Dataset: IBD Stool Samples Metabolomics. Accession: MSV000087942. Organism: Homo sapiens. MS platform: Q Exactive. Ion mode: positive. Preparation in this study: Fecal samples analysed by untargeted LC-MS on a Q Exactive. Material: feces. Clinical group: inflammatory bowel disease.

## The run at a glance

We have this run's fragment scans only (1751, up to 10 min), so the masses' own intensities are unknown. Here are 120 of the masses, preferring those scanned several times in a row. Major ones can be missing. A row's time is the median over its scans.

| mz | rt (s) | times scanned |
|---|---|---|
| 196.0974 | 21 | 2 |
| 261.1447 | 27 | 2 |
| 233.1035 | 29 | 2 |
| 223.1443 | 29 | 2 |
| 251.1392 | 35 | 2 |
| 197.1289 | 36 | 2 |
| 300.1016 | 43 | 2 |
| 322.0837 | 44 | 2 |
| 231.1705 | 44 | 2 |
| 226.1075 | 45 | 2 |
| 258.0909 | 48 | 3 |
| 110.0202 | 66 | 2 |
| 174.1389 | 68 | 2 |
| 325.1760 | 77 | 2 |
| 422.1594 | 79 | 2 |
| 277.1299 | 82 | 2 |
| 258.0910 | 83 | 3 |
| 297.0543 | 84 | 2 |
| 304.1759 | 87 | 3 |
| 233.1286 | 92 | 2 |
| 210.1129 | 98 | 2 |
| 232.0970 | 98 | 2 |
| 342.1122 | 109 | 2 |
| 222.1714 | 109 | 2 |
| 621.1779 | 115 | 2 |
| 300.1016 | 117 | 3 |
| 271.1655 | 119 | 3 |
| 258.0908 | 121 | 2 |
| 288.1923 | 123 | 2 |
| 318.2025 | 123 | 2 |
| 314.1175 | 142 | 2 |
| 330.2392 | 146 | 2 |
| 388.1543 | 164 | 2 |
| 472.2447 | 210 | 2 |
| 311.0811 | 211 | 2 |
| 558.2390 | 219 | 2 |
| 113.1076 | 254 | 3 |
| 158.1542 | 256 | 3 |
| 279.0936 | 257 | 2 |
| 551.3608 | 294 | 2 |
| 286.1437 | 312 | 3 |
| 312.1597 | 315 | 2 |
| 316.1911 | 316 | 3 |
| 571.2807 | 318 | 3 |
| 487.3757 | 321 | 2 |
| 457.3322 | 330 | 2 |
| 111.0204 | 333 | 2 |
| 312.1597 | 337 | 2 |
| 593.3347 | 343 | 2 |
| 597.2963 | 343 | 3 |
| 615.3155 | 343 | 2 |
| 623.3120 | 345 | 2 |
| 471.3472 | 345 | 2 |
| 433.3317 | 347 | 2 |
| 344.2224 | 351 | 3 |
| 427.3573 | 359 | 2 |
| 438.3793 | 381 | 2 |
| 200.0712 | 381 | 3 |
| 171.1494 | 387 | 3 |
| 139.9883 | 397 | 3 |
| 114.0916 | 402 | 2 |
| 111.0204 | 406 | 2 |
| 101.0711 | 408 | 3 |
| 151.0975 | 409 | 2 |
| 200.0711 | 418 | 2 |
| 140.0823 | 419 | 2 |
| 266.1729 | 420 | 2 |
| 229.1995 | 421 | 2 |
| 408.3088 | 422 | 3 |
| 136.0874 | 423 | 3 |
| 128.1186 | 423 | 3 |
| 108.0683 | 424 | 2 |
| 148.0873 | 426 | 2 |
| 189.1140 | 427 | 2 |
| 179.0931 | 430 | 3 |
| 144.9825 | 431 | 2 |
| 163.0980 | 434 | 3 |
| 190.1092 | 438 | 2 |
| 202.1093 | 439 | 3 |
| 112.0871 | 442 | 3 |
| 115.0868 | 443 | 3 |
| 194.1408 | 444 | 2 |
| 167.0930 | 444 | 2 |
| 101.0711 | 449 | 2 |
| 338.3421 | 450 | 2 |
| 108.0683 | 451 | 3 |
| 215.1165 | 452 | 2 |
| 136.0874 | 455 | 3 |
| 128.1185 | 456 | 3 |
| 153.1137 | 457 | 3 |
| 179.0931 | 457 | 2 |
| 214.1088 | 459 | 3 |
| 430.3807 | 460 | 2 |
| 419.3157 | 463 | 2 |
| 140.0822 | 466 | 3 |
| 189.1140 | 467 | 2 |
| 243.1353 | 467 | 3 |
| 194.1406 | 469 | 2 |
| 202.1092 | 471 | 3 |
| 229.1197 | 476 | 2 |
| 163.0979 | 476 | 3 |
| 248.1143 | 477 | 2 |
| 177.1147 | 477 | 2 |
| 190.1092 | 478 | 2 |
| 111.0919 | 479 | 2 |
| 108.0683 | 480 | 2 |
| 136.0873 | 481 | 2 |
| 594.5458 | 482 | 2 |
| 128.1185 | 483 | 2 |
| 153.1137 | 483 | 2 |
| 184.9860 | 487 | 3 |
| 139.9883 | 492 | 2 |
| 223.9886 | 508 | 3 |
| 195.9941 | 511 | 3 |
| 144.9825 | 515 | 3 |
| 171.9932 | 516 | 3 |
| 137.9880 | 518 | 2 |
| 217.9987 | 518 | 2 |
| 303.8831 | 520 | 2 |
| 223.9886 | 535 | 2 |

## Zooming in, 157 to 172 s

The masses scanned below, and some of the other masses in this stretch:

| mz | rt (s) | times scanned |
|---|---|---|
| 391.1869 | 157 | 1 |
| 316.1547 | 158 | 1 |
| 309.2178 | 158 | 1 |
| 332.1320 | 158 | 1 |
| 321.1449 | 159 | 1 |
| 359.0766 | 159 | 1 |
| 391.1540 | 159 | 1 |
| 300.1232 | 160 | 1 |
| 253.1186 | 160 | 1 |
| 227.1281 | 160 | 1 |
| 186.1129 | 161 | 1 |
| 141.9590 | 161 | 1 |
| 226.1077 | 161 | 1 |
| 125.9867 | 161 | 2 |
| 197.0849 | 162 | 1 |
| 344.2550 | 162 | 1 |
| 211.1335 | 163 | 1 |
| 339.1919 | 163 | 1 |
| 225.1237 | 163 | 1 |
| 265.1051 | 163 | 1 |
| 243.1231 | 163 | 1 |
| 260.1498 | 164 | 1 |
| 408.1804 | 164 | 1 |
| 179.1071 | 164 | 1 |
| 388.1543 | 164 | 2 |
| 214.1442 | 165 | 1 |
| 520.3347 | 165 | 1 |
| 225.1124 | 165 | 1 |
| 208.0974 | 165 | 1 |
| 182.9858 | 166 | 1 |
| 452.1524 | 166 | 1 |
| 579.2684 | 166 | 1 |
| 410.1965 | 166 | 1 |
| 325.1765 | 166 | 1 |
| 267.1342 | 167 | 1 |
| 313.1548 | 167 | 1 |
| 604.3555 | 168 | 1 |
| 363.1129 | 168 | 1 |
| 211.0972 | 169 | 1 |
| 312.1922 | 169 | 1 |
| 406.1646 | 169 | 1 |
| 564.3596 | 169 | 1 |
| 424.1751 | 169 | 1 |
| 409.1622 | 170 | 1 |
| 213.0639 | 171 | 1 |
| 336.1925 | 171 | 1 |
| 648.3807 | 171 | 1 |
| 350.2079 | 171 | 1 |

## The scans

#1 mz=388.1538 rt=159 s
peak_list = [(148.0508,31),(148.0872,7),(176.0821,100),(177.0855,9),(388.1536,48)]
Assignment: Tentatively 4'-hydroxytrazodone, O=c1n(CCCN2CCN(c3ccc(O)c(Cl)c3)CC2)nc2ccccn12 (C19H22ClN5O2, [M+H]+). Likely class: Diazinanes.
Chance of each structure for C19H22ClN5O2 [M+H]+:
  4'-hydroxytrazodone, O=c1n(CCCN2CCN(c3ccc(O)c(Cl)c3)CC2)nc2ccccn12: 63%
  O=c1n(CCC[N+]2([O-])CCN(c3cccc(Cl)c3)CC2)nc2ccccn12: 4%
  something else: 33%
Fragment ions:
  388.1536 = precursor
  176.0821 = C9H10N3O+
  148.0872 = C8H10N3+
  148.0508 = C7H6N3O+

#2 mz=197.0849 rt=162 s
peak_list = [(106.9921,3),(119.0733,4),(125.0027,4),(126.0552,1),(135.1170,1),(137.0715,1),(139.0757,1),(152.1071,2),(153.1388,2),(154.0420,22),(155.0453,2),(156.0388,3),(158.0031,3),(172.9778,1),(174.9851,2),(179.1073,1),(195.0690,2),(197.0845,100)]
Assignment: [M+H]+ of C10H13ClN2; a weak lead is 1-(3-Chlorophenyl)piperazine, Clc1cccc(N2CCNCC2)c1 or something close to it. Likely class: Diazinanes.
Chance of each structure for C10H13ClN2 [M+H]+:
  1-(3-Chlorophenyl)piperazine, Clc1cccc(N2CCNCC2)c1: 30%
  Para-Chlorophenylpiperazine, Clc1ccc(N2CCNCC2)cc1: 10%
  something else: 60%
Fragment ions:
  197.0845 = precursor
  154.0420 = C8H9ClN+
  125.0027 = C6H4ClN+•
  119.0733 = C8H9N+•

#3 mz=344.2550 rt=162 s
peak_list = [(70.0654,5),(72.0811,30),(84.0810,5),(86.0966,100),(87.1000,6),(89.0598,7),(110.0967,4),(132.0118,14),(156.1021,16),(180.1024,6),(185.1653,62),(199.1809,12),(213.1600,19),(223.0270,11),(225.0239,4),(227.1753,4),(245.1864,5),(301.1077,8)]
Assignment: Likely formula C17H33N3O4 ([M+H]+, ion C17H34N3O4+). Likely class: Polypeptides.
Chance of each structure for C17H33N3O4 [M+H]+:
  Val-Ile-Ile, CCC(C)C(NC(=O)C(NC(=O)C(N)C(C)C)C(C)CC)C(=O)O: 6%
  Val-Ile-Leu, CCC(C)C(NC(=O)C(N)C(C)C)C(=O)NC(CC(C)C)C(=O)O: 4%
  Val-Leu-Ile, CCC(C)C(NC(=O)C(CC(C)C)NC(=O)C(N)C(C)C)C(=O)O: 3%
  something else: 87%
Fragment ions:
  245.1864 = C12H25N2O3+
  227.1753 = C12H23N2O2+
  213.1600 = C11H21N2O2+
  199.1809 = C11H23N2O+
  185.1653 = C10H21N2O+
  180.1024 = C10H14NO2+
  156.1021 = C8H14NO2+
  110.0967 = C7H12N+
  86.0966 = C5H12N+
  84.0810 = C5H10N+
  72.0811 = C4H10N+
  70.0654 = C4H8N+

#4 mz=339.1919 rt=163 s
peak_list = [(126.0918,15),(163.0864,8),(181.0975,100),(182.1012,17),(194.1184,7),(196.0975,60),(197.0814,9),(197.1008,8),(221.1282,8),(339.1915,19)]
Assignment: Fragments with one fitting formula: 163.0864 C9H11N2O+, 126.0918 C7H12NO+. Tentative formulas, best first: C17H27N2O5+ 0.35.

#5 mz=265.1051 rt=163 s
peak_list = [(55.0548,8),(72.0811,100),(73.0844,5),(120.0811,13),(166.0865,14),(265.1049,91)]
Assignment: Fragments with one fitting formula: 120.0811 C8H10N+, 72.0811 C4H10N+, 55.0548 C4H7+.

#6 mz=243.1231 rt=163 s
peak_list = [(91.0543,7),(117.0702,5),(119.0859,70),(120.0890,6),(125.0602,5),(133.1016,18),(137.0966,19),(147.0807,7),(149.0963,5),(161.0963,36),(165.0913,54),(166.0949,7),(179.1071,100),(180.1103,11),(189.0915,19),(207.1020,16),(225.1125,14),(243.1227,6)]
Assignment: The ion is C12H19O5+.
Fragment ions:
  243.1227 = precursor
  225.1125 = C12H17O4+
  207.1020 = C12H15O3+
  189.0915 = C12H13O2+
  179.1071 = C11H15O2+
  165.0913 = C10H13O2+
  161.0963 = C11H13O+
  149.0963 = C10H13O+
  147.0807 = C10H11O+
  137.0966 = C9H13O+
  133.1016 = C10H13+
  125.0602 = C7H9O2+
  119.0859 = C9H11+
  117.0702 = C9H9+
  91.0543 = C7H7+

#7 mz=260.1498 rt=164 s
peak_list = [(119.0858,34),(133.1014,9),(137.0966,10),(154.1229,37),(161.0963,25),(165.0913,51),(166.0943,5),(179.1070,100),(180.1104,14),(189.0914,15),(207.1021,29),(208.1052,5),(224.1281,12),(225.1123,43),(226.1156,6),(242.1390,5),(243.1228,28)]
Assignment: The ion is C12H22NO5+.
Fragment ions:
  243.1228 = C12H19O5+
  242.1390 = C12H20NO4+
  225.1123 = C12H17O4+
  224.1281 = C12H18NO3+
  207.1021 = C12H15O3+
  189.0914 = C12H13O2+
  179.1070 = C11H15O2+
  165.0913 = C10H13O2+
  161.0963 = C11H13O+
  154.1229 = C9H16NO+
  137.0966 = C9H13O+
  133.1014 = C10H13+
  119.0858 = C9H11+

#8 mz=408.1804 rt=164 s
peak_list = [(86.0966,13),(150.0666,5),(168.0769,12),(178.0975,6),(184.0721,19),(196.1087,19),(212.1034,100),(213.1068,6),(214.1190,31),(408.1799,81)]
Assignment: Tentative formulas, best first: C16H30N3O7S+ 0.60. Assuming C16H30N3O7S+: peaks explained: 214.1190 C9H16N3O3+, 212.1034 C9H14N3O3+, 196.1087 C9H14N3O2+, 178.0975 C9H12N3O+, 168.0769 C7H10N3O2+, 150.0666 C7H8N3O+, 86.0966 C5H12N+.

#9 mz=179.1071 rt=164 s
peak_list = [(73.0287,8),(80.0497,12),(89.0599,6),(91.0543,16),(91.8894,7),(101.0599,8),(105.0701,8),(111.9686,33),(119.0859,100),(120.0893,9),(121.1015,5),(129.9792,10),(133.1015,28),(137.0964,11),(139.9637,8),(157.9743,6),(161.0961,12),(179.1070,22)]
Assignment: Likely formula C11H14O2 ([M+H]+, ion C11H15O2+).
Fragment ions:
  179.1070 = precursor
  161.0961 = C11H13O+
  137.0964 = C9H13O+
  133.1015 = C10H13+
  121.1015 = C9H13+
  119.0859 = C9H11+
  105.0701 = C8H9+
  101.0599 = C5H9O2+
  91.0543 = C7H7+
  73.0287 = C3H5O2+

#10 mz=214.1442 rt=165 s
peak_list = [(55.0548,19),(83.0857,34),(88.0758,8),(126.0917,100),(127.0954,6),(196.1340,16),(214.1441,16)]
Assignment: The ion is C11H20NO3+.
Fragment ions:
  214.1441 = precursor
  196.1340 = C11H18NO2+
  126.0917 = C7H12NO+
  88.0758 = C4H10NO+
  83.0857 = C6H11+
  55.0548 = C4H7+

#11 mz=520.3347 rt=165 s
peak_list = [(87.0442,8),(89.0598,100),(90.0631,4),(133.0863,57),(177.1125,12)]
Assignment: undecaethylene glycol, C22H46O12, [M+NH4]+, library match (level 2). SMILES OCCOCCOCCOCCOCCOCCOCCOCCOCCOCCOCCO. (Organic oxygen compounds / Organooxygen compounds).
Fragment ions:
  177.1125 = C8H17O4+ (*CCOCCOCCOCCO)
  133.0863 = C6H13O3+ (*CCOCCOCCO)
  89.0598 = C4H9O2+ (*CCOCCO)
  87.0442 = C4H7O2+

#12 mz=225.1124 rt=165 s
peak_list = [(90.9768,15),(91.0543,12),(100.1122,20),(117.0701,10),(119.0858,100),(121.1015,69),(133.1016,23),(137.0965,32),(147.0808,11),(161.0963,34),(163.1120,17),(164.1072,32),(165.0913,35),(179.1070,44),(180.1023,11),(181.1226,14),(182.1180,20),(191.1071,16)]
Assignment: The ion is C12H17O4+.
Fragment ions:
  181.1226 = C11H17O2+
  179.1070 = C11H15O2+
  165.0913 = C10H13O2+
  163.1120 = C11H15O+
  161.0963 = C11H13O+
  147.0808 = C10H11O+
  137.0965 = C9H13O+
  133.1016 = C10H13+
  121.1015 = C9H13+
  119.0858 = C9H11+
  117.0701 = C9H9+
  91.0543 = C7H7+

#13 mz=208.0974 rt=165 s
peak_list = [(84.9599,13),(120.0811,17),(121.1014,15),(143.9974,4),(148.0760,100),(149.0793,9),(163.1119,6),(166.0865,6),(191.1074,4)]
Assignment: Likely formula C11H13NO3 ([M+H]+, ion C11H14NO3+).
Fragment ions:
  166.0865 = C9H12NO2+
  148.0760 = C9H10NO+
  121.1014 = C9H13+
  120.0811 = C8H10N+

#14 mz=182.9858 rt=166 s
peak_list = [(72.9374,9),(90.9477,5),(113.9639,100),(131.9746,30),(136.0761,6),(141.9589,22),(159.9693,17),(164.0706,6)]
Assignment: Reads as inorganic or metal-containing ion.

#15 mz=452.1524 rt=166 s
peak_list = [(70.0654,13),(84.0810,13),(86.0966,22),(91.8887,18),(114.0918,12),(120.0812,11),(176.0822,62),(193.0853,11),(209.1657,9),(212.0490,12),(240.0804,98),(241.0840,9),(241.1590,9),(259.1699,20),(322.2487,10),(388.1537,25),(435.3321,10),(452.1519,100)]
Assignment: Fragments with one fitting formula: 120.0812 C8H10N+, 114.0918 C6H12NO+, 86.0966 C5H12N+, 84.0810 C5H10N+, 70.0654 C4H8N+. Often a marker: 86.0966 (leucine or isoleucine immonium); isomers are possible.

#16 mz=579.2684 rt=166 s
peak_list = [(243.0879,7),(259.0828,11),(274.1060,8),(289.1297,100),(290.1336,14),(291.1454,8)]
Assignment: Tentative composition C28H35N8O6+.
Chance of each structure for C28H34N8O6 [M+H]+:
  COc1cc(C(c2cnc(N)nc2N)C(c2cc(OC)c(OC)c(OC)c2)c2cnc(N)nc2N)cc(OC)c1OC: 34%
  something else: 66%
Fragment ions:
  291.1454 = C14H19N4O3+
  289.1297 = C14H17N4O3+
  274.1060 = C11H12N7O2+
  259.0828 = C12H11N4O3+
  243.0879 = C12H11N4O2+

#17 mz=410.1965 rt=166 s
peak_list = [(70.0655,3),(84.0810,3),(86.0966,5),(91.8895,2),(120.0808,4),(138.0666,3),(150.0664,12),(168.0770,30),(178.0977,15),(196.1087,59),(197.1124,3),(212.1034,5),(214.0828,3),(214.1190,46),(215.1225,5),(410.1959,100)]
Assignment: Fragments with one fitting formula: 168.0770 C7H10N3O2+, 138.0666 C6H8N3O+, 120.0808 C8H10N+, 86.0966 C5H12N+, 70.0655 C4H8N+.

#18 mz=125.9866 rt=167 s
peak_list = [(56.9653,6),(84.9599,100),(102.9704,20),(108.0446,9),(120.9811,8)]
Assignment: Likely calcium adduct ion: CaC3H4NO2+.

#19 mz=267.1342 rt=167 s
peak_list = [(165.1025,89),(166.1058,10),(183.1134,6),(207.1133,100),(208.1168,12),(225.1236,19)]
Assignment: Likely formula C13H18N2O4 ([M+H]+, ion C13H19N2O4+).
Fragment ions:
  225.1236 = C11H17N2O3+
  207.1133 = C11H15N2O2+
  183.1134 = C9H15N2O2+
  165.1025 = C9H13N2O+

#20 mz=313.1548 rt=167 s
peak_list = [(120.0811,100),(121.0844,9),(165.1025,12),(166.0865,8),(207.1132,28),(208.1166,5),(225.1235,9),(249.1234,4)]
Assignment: [M+H]+ of C18H20N2O3; probably Phe-Phe, NC(Cc1ccccc1)C(=O)NC(Cc1ccccc1)C(=O)O or a near isomer. Likely class: Carboxylic acids and derivatives.
Fragment ions:
  249.1234 = C13H17N2O3+
  225.1235 = C11H17N2O3+
  207.1132 = C11H15N2O2+
  166.0865 = C9H12NO2+
  165.1025 = C9H13N2O+
  120.0811 = C8H10N+

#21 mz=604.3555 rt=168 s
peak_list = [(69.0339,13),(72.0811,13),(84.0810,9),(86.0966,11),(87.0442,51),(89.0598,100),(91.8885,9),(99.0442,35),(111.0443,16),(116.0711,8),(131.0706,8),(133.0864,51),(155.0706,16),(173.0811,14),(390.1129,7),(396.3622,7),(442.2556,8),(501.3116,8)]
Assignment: Likely formula C26H50O14 ([M+NH4]+, ion C26H54NO14+).
Chance of each structure for C26H50O14 [M+NH4]+:
  OCCOCCOCCOCCOCCOC1COC2C(OCCOCCOCCOCCOCCO)COC12 (in silico): 11%
  OCCOCCOCCOCCOCCOCCOC1COC2C(OCCOCCOCCOCCO)COC12 (in silico): 4%
  something else: 85%
Fragment ions:
  173.0811 = C8H13O4+
  155.0706 = C8H11O3+
  133.0864 = C6H13O3+
  131.0706 = C6H11O3+
  111.0443 = C6H7O2+
  99.0442 = C5H7O2+
  89.0598 = C4H9O2+
  87.0442 = C4H7O2+
  69.0339 = C4H5O+

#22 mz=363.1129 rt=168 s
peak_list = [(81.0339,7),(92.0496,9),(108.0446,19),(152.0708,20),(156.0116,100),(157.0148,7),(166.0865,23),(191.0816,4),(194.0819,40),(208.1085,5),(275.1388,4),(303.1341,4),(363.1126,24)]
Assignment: Tentative composition C16H19N4O4S+.
Fragment ions:
  363.1126 = precursor
  303.1341 = C16H19N2O4+
  275.1388 = C15H19N2O3+
  208.1085 = C10H14N3O2+
  194.0819 = C10H12NO3+
  191.0816 = C10H11N2O2+
  166.0865 = C9H12NO2+
  156.0116 = C6H6NO2S+
  152.0708 = C8H10NO2+
  108.0446 = C6H6NO+
  92.0496 = C6H6N+
  81.0339 = C5H5O+

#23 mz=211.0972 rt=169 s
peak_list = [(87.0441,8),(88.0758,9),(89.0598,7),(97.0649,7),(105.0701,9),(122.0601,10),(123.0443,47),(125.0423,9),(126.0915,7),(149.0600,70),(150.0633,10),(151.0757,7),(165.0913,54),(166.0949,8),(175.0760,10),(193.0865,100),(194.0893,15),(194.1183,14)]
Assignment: Likely formula C11H14O4 ([M+H]+, ion C11H15O4+).
Chance of each structure for C11H14O4 [M+H]+:
  O=C(O)CCCCc1cc(O)cc(O)c1: 42%
  5-34DiHydroxyPhenylValeric acid, O=C(O)CCCCc1ccc(O)c(O)c1: 8%
  something else: 50%
Fragment ions:
  193.0865 = C11H13O3+
  175.0760 = C11H11O2+
  165.0913 = C10H13O2+
  151.0757 = C9H11O2+
  149.0600 = C9H9O2+
  123.0443 = C7H7O2+
  105.0701 = C8H9+
  97.0649 = C6H9O+
  89.0598 = C4H9O2+
  87.0441 = C4H7O2+

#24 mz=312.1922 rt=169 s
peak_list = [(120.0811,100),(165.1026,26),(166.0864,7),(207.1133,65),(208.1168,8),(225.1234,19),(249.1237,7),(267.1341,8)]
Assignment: Likely formula C15H22N2O4 ([M+NH4]+, ion C15H26N3O4+).
Fragment ions:
  267.1341 = C13H19N2O4+
  249.1237 = C13H17N2O3+
  225.1234 = C11H17N2O3+
  207.1133 = C11H15N2O2+
  166.0864 = C9H12NO2+
  165.1026 = C9H13N2O+
  120.0811 = C8H10N+

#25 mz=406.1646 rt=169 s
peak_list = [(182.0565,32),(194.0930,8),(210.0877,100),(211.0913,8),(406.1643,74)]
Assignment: Tentative composition C19H25ClN5O3+.
Fragment ions:
  406.1643 = precursor
  210.0877 = C9H12N3O3+
  194.0930 = C9H12N3O2+
  182.0565 = C7H8N3O3+

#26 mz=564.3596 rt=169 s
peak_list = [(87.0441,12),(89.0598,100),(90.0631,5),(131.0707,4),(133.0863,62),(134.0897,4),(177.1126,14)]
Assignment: Level 3: C24H50O13 | [M+NH4]+ | dodecaethylene glycol or isomer | OCCOCCOCCOCCOCCOCCOCCOCCOCCOCCOCCOCCO. (Organic oxygen compounds / Organooxygen compounds).
Fragment ions:
  177.1126 = C8H17O4+
  133.0863 = C6H13O3+
  131.0707 = C6H11O3+
  89.0598 = C4H9O2+
  87.0441 = C4H7O2+

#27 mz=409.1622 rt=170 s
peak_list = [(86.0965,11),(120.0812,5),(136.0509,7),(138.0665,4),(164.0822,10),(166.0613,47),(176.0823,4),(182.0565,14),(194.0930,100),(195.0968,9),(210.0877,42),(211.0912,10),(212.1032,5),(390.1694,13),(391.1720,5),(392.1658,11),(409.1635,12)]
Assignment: Fragments with one fitting formula: 86.0965 C5H12N+.

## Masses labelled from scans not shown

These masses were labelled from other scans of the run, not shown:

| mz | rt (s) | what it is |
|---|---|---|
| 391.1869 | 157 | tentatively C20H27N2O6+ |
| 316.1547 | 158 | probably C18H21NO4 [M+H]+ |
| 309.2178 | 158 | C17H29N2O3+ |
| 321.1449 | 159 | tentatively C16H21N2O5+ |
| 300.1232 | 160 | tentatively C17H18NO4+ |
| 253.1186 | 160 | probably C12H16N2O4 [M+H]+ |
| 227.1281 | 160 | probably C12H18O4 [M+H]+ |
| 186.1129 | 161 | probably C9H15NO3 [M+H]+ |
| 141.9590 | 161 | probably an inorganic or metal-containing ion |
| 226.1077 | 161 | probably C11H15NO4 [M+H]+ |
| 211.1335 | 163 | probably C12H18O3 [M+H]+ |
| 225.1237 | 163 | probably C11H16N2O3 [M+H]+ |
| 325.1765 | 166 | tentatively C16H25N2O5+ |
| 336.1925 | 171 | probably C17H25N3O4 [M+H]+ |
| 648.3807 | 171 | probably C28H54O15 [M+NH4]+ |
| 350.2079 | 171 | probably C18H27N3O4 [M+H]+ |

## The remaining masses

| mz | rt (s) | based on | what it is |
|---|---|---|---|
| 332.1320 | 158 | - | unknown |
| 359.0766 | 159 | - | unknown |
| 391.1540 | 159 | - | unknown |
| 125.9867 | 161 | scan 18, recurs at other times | probably a calcium adduct ion (perhaps background, or a peak's tail) |
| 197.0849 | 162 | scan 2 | tentatively 1-(3-Chlorophenyl)piperazine or an isomer, C10H13ClN2 [M+H]+ |
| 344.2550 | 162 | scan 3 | probably C17H33N3O4 [M+H]+ |
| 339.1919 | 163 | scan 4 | unknown |
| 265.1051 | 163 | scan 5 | unknown |
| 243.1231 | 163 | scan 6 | C12H19O5+ |
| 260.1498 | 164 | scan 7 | C12H22NO5+ |
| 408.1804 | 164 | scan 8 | unknown |
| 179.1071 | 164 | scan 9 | probably C11H14O2 [M+H]+ |
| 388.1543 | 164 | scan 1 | tentatively 4'-hydroxytrazodone, C19H22ClN5O2 [M+H]+ |
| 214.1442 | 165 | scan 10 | C11H20NO3+ |
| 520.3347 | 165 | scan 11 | putatively undecaethylene glycol, C22H46O12 [M+NH4]+, usually a lab contaminant |
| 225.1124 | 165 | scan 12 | C12H17O4+ |
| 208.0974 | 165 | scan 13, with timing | probably [M+H-NH3]+ of the molecule that gives 225.1237 (C11H16N2O3) |
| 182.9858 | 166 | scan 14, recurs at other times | probably an inorganic or metal-containing ion (perhaps background, or a peak's tail) |
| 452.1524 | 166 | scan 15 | unknown |
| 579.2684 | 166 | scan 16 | tentatively C28H35N8O6+ |
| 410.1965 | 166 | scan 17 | unknown |
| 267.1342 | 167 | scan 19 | probably C13H18N2O4 [M+H]+ |
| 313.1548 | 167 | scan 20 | likely Phe-Phe or an isomer, C18H20N2O3 [M+H]+ |
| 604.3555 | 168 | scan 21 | probably C26H50O14 [M+NH4]+ |
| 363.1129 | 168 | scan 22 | tentatively C16H19N4O4S+ |
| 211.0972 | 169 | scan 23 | probably C11H14O4 [M+H]+ |
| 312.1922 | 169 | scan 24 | probably C15H22N2O4 [M+NH4]+ |
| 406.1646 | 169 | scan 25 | tentatively C19H25ClN5O3+ |
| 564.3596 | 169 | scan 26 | tentatively dodecaethylene glycol or an isomer, C24H50O13 [M+NH4]+, usually a lab contaminant |
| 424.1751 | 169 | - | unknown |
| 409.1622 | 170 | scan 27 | unknown |
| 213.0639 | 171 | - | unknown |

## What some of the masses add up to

- At 163 s, 2 masses probably come from one molecule, C11H16N2O3: 225.1237 [M+H]+ and 208.0974 [M+H-NH3]+.